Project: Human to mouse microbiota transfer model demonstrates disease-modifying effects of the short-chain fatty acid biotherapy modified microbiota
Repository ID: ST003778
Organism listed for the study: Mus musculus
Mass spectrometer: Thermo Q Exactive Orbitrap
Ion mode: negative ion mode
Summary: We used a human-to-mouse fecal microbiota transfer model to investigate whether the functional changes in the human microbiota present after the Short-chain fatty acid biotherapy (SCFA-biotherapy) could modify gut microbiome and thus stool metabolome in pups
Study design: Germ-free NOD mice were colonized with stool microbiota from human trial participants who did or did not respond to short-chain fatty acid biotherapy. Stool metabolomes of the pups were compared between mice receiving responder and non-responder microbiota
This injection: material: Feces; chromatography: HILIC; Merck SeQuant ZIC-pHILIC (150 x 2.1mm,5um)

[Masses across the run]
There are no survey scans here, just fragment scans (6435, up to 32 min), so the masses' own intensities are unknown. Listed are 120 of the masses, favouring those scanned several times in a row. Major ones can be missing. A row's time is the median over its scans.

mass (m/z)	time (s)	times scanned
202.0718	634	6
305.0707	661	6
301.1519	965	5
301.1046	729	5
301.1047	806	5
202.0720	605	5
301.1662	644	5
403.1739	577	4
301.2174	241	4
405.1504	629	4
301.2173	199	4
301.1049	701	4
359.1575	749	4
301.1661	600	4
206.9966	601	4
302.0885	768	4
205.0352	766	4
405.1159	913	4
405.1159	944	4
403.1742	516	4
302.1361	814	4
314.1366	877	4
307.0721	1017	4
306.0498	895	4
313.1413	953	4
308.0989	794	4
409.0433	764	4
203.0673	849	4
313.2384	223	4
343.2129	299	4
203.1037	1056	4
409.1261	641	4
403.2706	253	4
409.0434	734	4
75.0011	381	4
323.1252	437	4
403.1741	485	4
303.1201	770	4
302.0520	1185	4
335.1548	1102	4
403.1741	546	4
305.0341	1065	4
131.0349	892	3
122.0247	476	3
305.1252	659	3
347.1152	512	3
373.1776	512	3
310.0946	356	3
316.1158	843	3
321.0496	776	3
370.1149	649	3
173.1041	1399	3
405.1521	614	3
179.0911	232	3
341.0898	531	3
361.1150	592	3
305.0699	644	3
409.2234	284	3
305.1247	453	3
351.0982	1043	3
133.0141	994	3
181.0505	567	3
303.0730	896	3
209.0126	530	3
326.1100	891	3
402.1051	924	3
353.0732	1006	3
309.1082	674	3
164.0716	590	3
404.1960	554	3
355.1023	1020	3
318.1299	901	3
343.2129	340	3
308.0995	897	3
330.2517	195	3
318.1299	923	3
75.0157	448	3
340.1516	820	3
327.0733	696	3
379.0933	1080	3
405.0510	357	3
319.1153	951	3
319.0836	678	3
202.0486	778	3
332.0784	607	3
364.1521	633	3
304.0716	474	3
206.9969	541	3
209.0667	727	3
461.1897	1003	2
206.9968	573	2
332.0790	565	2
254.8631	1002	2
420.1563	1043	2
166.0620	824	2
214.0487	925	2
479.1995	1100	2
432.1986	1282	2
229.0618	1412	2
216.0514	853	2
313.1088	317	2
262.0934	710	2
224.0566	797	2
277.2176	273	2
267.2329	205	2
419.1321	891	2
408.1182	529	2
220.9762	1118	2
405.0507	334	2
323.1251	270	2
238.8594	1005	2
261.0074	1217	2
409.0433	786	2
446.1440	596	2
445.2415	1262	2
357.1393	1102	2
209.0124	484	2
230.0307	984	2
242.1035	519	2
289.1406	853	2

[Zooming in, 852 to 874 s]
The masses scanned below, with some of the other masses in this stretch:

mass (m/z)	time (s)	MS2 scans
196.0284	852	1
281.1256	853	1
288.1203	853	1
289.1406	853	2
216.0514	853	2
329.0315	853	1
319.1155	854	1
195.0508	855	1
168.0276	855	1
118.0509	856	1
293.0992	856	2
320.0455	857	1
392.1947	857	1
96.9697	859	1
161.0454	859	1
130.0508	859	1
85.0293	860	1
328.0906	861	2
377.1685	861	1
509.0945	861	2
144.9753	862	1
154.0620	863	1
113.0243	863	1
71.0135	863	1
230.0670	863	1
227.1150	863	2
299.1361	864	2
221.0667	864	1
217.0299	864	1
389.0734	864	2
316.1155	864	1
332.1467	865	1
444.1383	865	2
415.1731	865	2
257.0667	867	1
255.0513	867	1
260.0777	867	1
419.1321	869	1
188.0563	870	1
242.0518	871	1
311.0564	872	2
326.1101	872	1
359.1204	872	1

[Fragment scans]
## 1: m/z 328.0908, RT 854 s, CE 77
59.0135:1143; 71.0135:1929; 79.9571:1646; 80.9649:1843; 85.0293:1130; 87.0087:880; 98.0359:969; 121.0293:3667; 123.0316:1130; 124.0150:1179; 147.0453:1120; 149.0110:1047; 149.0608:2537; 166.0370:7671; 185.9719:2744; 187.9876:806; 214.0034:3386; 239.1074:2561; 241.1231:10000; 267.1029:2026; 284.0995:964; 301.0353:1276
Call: Precursor loses C6H10O5 to 166.0370. Low-mass fragments fit 98.0359 C3H4N3O-, 87.0087 C3H3O3-, 85.0293 C4H5O2-, 71.0135 C3H3O2-, 59.0135 C2H3O2-.

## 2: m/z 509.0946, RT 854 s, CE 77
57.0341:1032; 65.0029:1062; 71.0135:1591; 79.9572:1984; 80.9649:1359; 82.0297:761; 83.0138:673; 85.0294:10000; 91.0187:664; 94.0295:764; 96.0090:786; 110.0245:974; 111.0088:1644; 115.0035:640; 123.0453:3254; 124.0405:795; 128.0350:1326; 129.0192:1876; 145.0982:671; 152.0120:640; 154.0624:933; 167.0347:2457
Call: Low-mass fragments fit 145.0982 C6H13N2O2-, 129.0192 C5H5O4-, 128.0350 C5H6NO3-, 124.0405 C6H6NO2-, 123.0453 C7H7O2-, 115.0035 C4H3O4-, 111.0088 C5H3O3-, 110.0245 C5H4NO2-, 96.0090 C4H2NO2-, 94.0295 C5H4NO-, 85.0294 C4H5O2-, 83.0138 C4H3O2-, 82.0297 C4H4NO-, 71.0135 C3H3O2-, 57.0341 C3H5O-.

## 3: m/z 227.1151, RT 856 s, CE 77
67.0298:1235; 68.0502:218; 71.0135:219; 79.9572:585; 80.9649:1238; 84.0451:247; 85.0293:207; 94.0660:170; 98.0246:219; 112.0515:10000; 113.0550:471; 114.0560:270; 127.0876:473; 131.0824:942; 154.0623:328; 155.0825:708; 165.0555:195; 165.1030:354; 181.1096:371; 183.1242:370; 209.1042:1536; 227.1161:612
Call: Formula only (level 4): C9H16N4O3, [M-H]-.
Peaks: m/z 67.0298 C3H3N2-; m/z 112.0515 C4H6N3O-; m/z 127.0876 C6H11N2O-; m/z 131.0824 C5H11N2O2-; m/z 155.0825 C7H11N2O2-; m/z 209.1042 C9H13N4O2-; m/z 227.1161 precursor

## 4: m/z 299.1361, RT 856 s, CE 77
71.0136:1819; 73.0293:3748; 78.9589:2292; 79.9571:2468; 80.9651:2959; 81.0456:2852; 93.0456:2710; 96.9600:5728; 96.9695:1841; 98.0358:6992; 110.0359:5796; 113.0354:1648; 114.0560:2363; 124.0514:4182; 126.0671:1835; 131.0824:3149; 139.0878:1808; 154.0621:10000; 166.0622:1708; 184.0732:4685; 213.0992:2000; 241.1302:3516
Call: Best ion formula, uncertain: C12H19N4O5-. This ion alone may not settle the call. Estimated probability 0.71.
Peaks: m/z 71.0136 C3H3O2-; m/z 73.0293 C3H5O2-; m/z 81.0456 C4H5N2-; m/z 93.0456 C5H5N2-; m/z 98.0358 C3H4N3O-; m/z 110.0359 C4H4N3O-; m/z 113.0354 C4H5N2O2-; m/z 114.0560 C5H8NO2-; m/z 124.0514 C5H6N3O-; m/z 126.0671 C5H8N3O-; m/z 131.0824 C5H11N2O2-; m/z 139.0878 C7H11N2O-; m/z 154.0621 C6H8N3O2-; m/z 166.0622 C7H8N3O2-; m/z 184.0732 C7H10N3O3-; m/z 213.0992 C8H13N4O3-; m/z 241.1302 C10H17N4O3-

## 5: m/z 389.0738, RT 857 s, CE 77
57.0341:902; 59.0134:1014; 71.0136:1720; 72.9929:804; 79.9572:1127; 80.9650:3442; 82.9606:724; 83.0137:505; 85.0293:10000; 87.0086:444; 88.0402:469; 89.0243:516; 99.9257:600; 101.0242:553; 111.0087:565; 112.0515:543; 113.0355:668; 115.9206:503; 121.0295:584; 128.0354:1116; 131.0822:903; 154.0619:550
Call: Low-mass fragments fit 154.0619 C6H8N3O2-, 131.0822 C5H11N2O2-, 128.0354 C5H6NO3-, 113.0355 C4H5N2O2-, 112.0515 C4H6N3O-, 111.0087 C5H3O3-, 101.0242 C4H5O3-, 89.0243 C3H5O3-, 85.0293 C4H5O2-, 83.0137 C4H3O2-, 72.9929 C2HO3-, 71.0136 C3H3O2-, 59.0134 C2H3O2-, 57.0341 C3H5O-.

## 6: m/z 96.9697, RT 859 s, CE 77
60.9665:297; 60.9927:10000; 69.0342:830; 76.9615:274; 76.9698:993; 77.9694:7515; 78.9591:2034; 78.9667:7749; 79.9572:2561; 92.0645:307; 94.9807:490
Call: Likely inorganic or metal-containing ion. Estimated probability 0.80.

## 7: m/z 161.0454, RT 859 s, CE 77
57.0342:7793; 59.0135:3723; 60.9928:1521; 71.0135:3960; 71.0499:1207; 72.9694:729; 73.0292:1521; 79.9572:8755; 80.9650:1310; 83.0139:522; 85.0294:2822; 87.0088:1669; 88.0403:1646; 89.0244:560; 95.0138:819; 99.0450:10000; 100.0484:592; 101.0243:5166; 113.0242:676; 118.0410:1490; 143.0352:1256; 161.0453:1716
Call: Ion formula C6H9O5-; adduct and structure open. This ion alone may not settle the call. Estimated probability 0.93.
Peaks: m/z 57.0342 C3H5O-; m/z 59.0135 C2H3O2-; m/z 60.9928 CHO3-; m/z 71.0135 C3H3O2-; m/z 71.0499 C4H7O-; m/z 73.0292 C3H5O2-; m/z 83.0139 C4H3O2-; m/z 85.0294 C4H5O2-; m/z 87.0088 C3H3O3-; m/z 89.0244 C3H5O3-; m/z 95.0138 C5H3O2-; m/z 99.0450 C5H7O2-; m/z 101.0243 C4H5O3-; m/z 113.0242 C5H5O3-; m/z 143.0352 C6H7O4-; m/z 161.0453 precursor

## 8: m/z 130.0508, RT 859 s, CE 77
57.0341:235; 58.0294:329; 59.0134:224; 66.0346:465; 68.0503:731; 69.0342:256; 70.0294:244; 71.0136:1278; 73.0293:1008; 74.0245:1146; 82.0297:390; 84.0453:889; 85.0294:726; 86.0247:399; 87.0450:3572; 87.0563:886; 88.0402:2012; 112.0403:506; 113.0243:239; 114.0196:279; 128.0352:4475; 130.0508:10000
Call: Ion formula C5H8NO3-; adduct and structure open. Estimated probability 1.00. Class: Carboxylic acids and derivatives.
Peaks: m/z 57.0341 C3H5O-; m/z 58.0294 C2H4NO-; m/z 59.0134 C2H3O2-; m/z 66.0346 C4H4N-; m/z 68.0503 C4H6N-; m/z 69.0342 C4H5O-; m/z 70.0294 C3H4NO-; m/z 71.0136 C3H3O2-; m/z 73.0293 C3H5O2-; m/z 74.0245 C2H4NO2-; m/z 82.0297 C4H4NO-; m/z 84.0453 C4H6NO-; m/z 85.0294 C4H5O2-; m/z 86.0247 C3H4NO2-; m/z 87.0450 C4H7O2-; m/z 88.0402 C3H6NO2-; m/z 112.0403 C5H6NO2-; m/z 113.0243 C5H5O3-; m/z 114.0196 C4H4NO3-; m/z 130.0508 precursor

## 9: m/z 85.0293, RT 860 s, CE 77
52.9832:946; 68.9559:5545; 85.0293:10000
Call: Ion formula C4H5O2-; adduct and structure open. Possibly formed in the source.

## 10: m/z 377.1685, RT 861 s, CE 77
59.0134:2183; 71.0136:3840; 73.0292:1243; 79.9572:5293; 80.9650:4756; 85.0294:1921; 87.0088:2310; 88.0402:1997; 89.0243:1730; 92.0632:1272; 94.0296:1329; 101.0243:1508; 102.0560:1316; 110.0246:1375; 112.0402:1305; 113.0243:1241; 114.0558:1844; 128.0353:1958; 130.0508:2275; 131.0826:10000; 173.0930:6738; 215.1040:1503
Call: Low-mass fragments fit 173.0930 C7H13N2O3-, 131.0826 C5H11N2O2-, 130.0508 C5H8NO3-, 128.0353 C5H6NO3-, 114.0558 C5H8NO2-, 113.0243 C5H5O3-, 112.0402 C5H6NO2-, 110.0246 C5H4NO2-, 102.0560 C4H8NO2-, 101.0243 C4H5O3-, 94.0296 C5H4NO-, 89.0243 C3H5O3-, 88.0402 C3H6NO2-, 87.0088 C3H3O3-, 85.0294 C4H5O2-, 73.0292 C3H5O2-, 71.0136 C3H3O2-, 59.0134 C2H3O2-. Possible markers: 89.0243 (lactate). Ranked ion formulas (unconfirmed): C15H29N4O3S2-, score 0.16. The spectrum may be mixed.

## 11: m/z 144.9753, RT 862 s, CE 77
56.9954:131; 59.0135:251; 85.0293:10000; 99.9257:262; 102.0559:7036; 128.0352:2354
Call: Unknown.

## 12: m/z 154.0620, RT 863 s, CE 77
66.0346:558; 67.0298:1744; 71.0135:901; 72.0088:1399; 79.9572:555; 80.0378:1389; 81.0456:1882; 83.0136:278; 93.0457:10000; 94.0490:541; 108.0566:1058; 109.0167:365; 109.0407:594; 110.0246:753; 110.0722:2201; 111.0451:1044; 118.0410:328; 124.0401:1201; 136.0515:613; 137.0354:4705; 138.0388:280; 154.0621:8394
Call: Neutral formula C6H9N3O2 ([M-H]-); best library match histidine, SMILES c1(CC(N)C(=O)O)cnc[nH]1. Compound class: Carboxylic acids and derivatives.
Peaks: m/z 66.0346 C4H4N-; m/z 67.0298 C3H3N2-; m/z 72.0088 C2H2NO2-; m/z 80.0378 C4H4N2-•; m/z 81.0456 C4H5N2-; m/z 93.0457 C5H5N2-; m/z 108.0566 C5H6N3-; m/z 109.0407 C5H5N2O-; m/z 110.0722 C5H8N3-; m/z 118.0410 C6H4N3-; m/z 136.0515 C6H6N3O-; m/z 137.0354 C6H5N2O2-; m/z 154.0621 precursor

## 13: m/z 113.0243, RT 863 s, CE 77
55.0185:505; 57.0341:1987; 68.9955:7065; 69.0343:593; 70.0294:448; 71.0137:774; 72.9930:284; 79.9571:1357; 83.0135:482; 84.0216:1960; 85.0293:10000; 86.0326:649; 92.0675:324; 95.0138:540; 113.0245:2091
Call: Likely formula C5H6O3 ([M-H]-, ion C5H5O3-). Estimated probability 0.95.
Peaks: m/z 55.0185 C3H3O-; m/z 57.0341 C3H5O-; m/z 69.0343 C4H5O-; m/z 71.0137 C3H3O2-; m/z 83.0135 C4H3O2-; m/z 85.0293 C4H5O2-; m/z 95.0138 C5H3O2-; m/z 113.0245 precursor
Ranked candidates for C5H6O3 [M-H]-: CC1=C(O)C(=O)CO1, p=20%; 2-hydroxypent-2-enedial, O=CCC=C(O)C=O, p=12%; 2-hydroxy-5-methylfuran-3-one, CC1=CC(=O)C(O)O1, p=4%; other, p=64%

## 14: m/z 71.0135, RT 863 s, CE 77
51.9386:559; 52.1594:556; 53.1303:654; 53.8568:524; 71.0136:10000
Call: Ion formula C3H3O2-; adduct and structure open. Possibly formed in the source.

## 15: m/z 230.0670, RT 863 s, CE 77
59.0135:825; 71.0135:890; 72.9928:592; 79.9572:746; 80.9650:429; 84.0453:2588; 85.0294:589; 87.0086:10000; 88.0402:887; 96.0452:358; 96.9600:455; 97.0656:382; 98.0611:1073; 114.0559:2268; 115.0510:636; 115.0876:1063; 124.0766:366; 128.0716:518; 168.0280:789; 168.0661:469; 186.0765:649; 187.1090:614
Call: Likely formula C9H13NO6 ([M-H]-, ion C9H12NO6-). Estimated probability 0.97. Class: Carboxylic acids and derivatives.
Peaks: m/z 59.0135 C2H3O2-; m/z 71.0135 C3H3O2-; m/z 72.9928 C2HO3-; m/z 84.0453 C4H6NO-; m/z 85.0294 C4H5O2-; m/z 87.0086 C3H3O3-; m/z 88.0402 C3H6NO2-; m/z 98.0611 C5H8NO-; m/z 114.0559 C5H8NO2-; m/z 128.0716 C6H10NO2-; m/z 168.0661 C8H10NO3-; m/z 186.0765 C8H12NO4-

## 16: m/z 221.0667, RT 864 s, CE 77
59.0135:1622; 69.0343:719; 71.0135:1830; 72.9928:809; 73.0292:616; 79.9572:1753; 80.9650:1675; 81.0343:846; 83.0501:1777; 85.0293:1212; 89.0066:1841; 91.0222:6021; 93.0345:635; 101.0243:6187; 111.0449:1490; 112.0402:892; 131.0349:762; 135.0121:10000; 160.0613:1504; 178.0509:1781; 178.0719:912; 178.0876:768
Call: Likely formula C8H14O7 ([M-H]-, ion C8H13O7-). Much of the strong signal is not assigned to this ion.

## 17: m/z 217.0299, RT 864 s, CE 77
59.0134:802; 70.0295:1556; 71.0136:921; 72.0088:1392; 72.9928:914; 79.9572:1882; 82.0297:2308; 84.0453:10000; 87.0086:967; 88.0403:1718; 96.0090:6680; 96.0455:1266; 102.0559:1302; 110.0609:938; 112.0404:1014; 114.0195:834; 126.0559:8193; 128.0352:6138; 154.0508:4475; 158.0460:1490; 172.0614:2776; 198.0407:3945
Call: Low-mass fragments fit 158.0460 C6H8NO4-, 154.0508 C7H8NO3-, 128.0352 C5H6NO3-, 126.0559 C6H8NO2-, 114.0195 C4H4NO3-, 112.0404 C5H6NO2-, 110.0609 C6H8NO-, 102.0559 C4H8NO2-, 96.0455 C5H6NO-, 96.0090 C4H2NO2-, 88.0403 C3H6NO2-, 87.0086 C3H3O3-, 84.0453 C4H6NO-, 82.0297 C4H4NO-, 72.9928 C2HO3-, 72.0088 C2H2NO2-, 71.0136 C3H3O2-, 70.0295 C3H4NO-, 59.0134 C2H3O2-. The spectrum may be mixed.

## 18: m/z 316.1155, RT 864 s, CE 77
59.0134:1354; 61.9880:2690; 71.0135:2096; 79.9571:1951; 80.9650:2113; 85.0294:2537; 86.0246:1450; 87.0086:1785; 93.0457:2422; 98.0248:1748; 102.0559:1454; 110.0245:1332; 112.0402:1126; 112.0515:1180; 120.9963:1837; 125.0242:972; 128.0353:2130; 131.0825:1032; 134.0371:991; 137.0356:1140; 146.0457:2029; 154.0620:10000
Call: Precursor loses C6H10O5 to 154.0620. Low-mass fragments fit 154.0620 C6H8N3O2-, 146.0457 C5H8NO4-, 131.0825 C5H11N2O2-, 128.0353 C5H6NO3-, 125.0242 C6H5O3-, 112.0515 C4H6N3O-, 112.0402 C5H6NO2-, 110.0245 C5H4NO2-, 102.0559 C4H8NO2-, 98.0248 C4H4NO2-, 93.0457 C5H5N2-, 87.0086 C3H3O3-, 86.0246 C3H4NO2-, 85.0294 C4H5O2-, 71.0135 C3H3O2-, 59.0134 C2H3O2-. Ranked ion formulas (unconfirmed): C12H18N3O7-, score 0.24.

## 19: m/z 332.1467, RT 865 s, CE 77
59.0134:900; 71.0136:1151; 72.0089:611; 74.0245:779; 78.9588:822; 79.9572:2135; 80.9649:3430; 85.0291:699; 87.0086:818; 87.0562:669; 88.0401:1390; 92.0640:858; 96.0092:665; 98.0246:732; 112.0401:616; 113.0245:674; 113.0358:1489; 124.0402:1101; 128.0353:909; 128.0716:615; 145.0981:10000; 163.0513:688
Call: Low-mass fragments fit 145.0981 C6H13N2O2-, 128.0716 C6H10NO2-, 128.0353 C5H6NO3-, 124.0402 C6H6NO2-, 113.0358 C4H5N2O2-, 113.0245 C5H5O3-, 112.0401 C5H6NO2-, 98.0246 C4H4NO2-, 96.0092 C4H2NO2-, 88.0401 C3H6NO2-, 87.0562 C3H7N2O-, 87.0086 C3H3O3-, 85.0291 C4H5O2-, 74.0245 C2H4NO2-, 72.0089 C2H2NO2-, 71.0136 C3H3O2-, 59.0134 C2H3O2-.

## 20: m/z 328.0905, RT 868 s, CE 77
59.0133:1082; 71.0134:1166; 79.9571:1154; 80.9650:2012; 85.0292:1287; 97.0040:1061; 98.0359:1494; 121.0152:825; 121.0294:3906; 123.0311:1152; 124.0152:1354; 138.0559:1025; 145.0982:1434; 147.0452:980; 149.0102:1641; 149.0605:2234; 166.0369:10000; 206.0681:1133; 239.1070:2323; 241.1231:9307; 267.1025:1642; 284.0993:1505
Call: Precursor loses CO2 to 284.0993, C6H10O5 to 166.0369. Low-mass fragments fit 145.0982 C6H13N2O2-, 138.0559 C7H8NO2-, 98.0359 C3H4N3O-, 85.0292 C4H5O2-, 71.0134 C3H3O2-, 59.0133 C2H3O2-.

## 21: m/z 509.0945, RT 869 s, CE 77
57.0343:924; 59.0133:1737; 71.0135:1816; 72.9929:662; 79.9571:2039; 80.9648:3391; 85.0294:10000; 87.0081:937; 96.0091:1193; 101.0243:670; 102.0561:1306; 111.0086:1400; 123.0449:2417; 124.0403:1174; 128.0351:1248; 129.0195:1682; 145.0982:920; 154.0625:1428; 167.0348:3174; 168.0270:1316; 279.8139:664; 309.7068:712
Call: Low-mass fragments fit 145.0982 C6H13N2O2-, 129.0195 C5H5O4-, 128.0351 C5H6NO3-, 124.0403 C6H6NO2-, 123.0449 C7H7O2-, 111.0086 C5H3O3-, 102.0561 C4H8NO2-, 101.0243 C4H5O3-, 96.0091 C4H2NO2-, 87.0081 C3H3O3-, 85.0294 C4H5O2-, 72.9929 C2HO3-, 71.0135 C3H3O2-, 59.0133 C2H3O2-, 57.0343 C3H5O-.

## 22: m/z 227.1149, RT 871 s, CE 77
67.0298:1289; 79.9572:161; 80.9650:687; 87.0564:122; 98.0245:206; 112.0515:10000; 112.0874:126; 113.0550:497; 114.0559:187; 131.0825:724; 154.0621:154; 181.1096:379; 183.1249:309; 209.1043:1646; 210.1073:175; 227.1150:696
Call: Ion C9H15N4O3-; neutral C9H16N4O3, RDBE 4; structure open.
Peaks: m/z 67.0298 C3H3N2-; m/z 112.0515 C4H6N3O-; m/z 131.0825 C5H11N2O2-; m/z 209.1043 C9H13N4O2-; m/z 227.1150 precursor

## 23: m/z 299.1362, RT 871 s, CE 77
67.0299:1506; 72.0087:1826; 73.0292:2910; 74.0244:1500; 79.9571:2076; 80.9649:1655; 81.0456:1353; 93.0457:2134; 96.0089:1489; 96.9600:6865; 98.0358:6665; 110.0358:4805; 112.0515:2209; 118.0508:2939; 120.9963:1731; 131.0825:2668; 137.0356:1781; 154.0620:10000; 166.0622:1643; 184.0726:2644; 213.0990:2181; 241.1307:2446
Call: Low-mass fragments fit 154.0620 C6H8N3O2-, 131.0825 C5H11N2O2-, 118.0508 C4H8NO3-, 112.0515 C4H6N3O-, 110.0358 C4H4N3O-, 98.0358 C3H4N3O-, 96.0089 C4H2NO2-, 93.0457 C5H5N2-, 81.0456 C4H5N2-, 74.0244 C2H4NO2-, 73.0292 C3H5O2-, 72.0087 C2H2NO2-, 67.0299 C3H3N2-. Possible markers: 74.0244 (glycinate).

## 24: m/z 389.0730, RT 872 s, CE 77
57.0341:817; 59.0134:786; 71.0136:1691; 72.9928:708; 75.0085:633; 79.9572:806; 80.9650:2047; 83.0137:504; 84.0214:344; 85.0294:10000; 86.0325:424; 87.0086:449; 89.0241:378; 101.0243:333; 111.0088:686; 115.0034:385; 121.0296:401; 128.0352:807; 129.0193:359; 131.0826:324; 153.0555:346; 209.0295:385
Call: Low-mass fragments fit 128.0352 C5H6NO3-, 111.0088 C5H3O3-, 85.0294 C4H5O2-, 83.0137 C4H3O2-, 75.0085 C2H3O3-, 72.9928 C2HO3-, 71.0136 C3H3O2-, 59.0134 C2H3O2-, 57.0341 C3H5O-.

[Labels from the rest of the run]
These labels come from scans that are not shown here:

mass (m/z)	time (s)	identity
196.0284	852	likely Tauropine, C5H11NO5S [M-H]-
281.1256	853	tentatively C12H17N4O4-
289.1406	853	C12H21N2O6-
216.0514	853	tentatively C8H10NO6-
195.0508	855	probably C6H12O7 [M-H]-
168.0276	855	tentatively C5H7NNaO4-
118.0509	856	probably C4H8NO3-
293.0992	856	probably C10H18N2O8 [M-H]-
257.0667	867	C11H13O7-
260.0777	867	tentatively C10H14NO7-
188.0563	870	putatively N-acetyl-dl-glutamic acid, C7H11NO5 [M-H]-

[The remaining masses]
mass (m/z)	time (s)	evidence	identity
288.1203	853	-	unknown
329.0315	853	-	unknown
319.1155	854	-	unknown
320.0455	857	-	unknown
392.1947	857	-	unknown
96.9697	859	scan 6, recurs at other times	probably an inorganic or metal-containing ion (perhaps background, or a peak's tail)
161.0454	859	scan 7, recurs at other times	probably C6H9O5- (perhaps background, or a peak's tail)
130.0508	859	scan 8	C5H8NO3-
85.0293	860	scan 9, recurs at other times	probably C4H5O2- (perhaps background, or a peak's tail)
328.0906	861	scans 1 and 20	unknown
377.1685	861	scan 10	unknown
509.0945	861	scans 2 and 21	unknown
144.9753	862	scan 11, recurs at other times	unknown (perhaps background, or a peak's tail)
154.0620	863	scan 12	putatively histidine, C6H9N3O2 [M-H]-
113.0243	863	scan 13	probably C5H6O3 [M-H]-
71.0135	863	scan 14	probably C3H3O2-
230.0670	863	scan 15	probably C9H13NO6 [M-H]-
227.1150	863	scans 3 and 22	probably C9H16N4O3 [M-H]-
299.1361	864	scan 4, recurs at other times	tentatively C12H19N4O5- (perhaps background, or a peak's tail)
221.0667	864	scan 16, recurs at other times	probably C8H14O7 [M-H]- (the spectrum may be mixed) (perhaps background, or a peak's tail)
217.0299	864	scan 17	unknown
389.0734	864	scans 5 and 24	unknown
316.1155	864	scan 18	unknown
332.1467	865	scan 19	unknown
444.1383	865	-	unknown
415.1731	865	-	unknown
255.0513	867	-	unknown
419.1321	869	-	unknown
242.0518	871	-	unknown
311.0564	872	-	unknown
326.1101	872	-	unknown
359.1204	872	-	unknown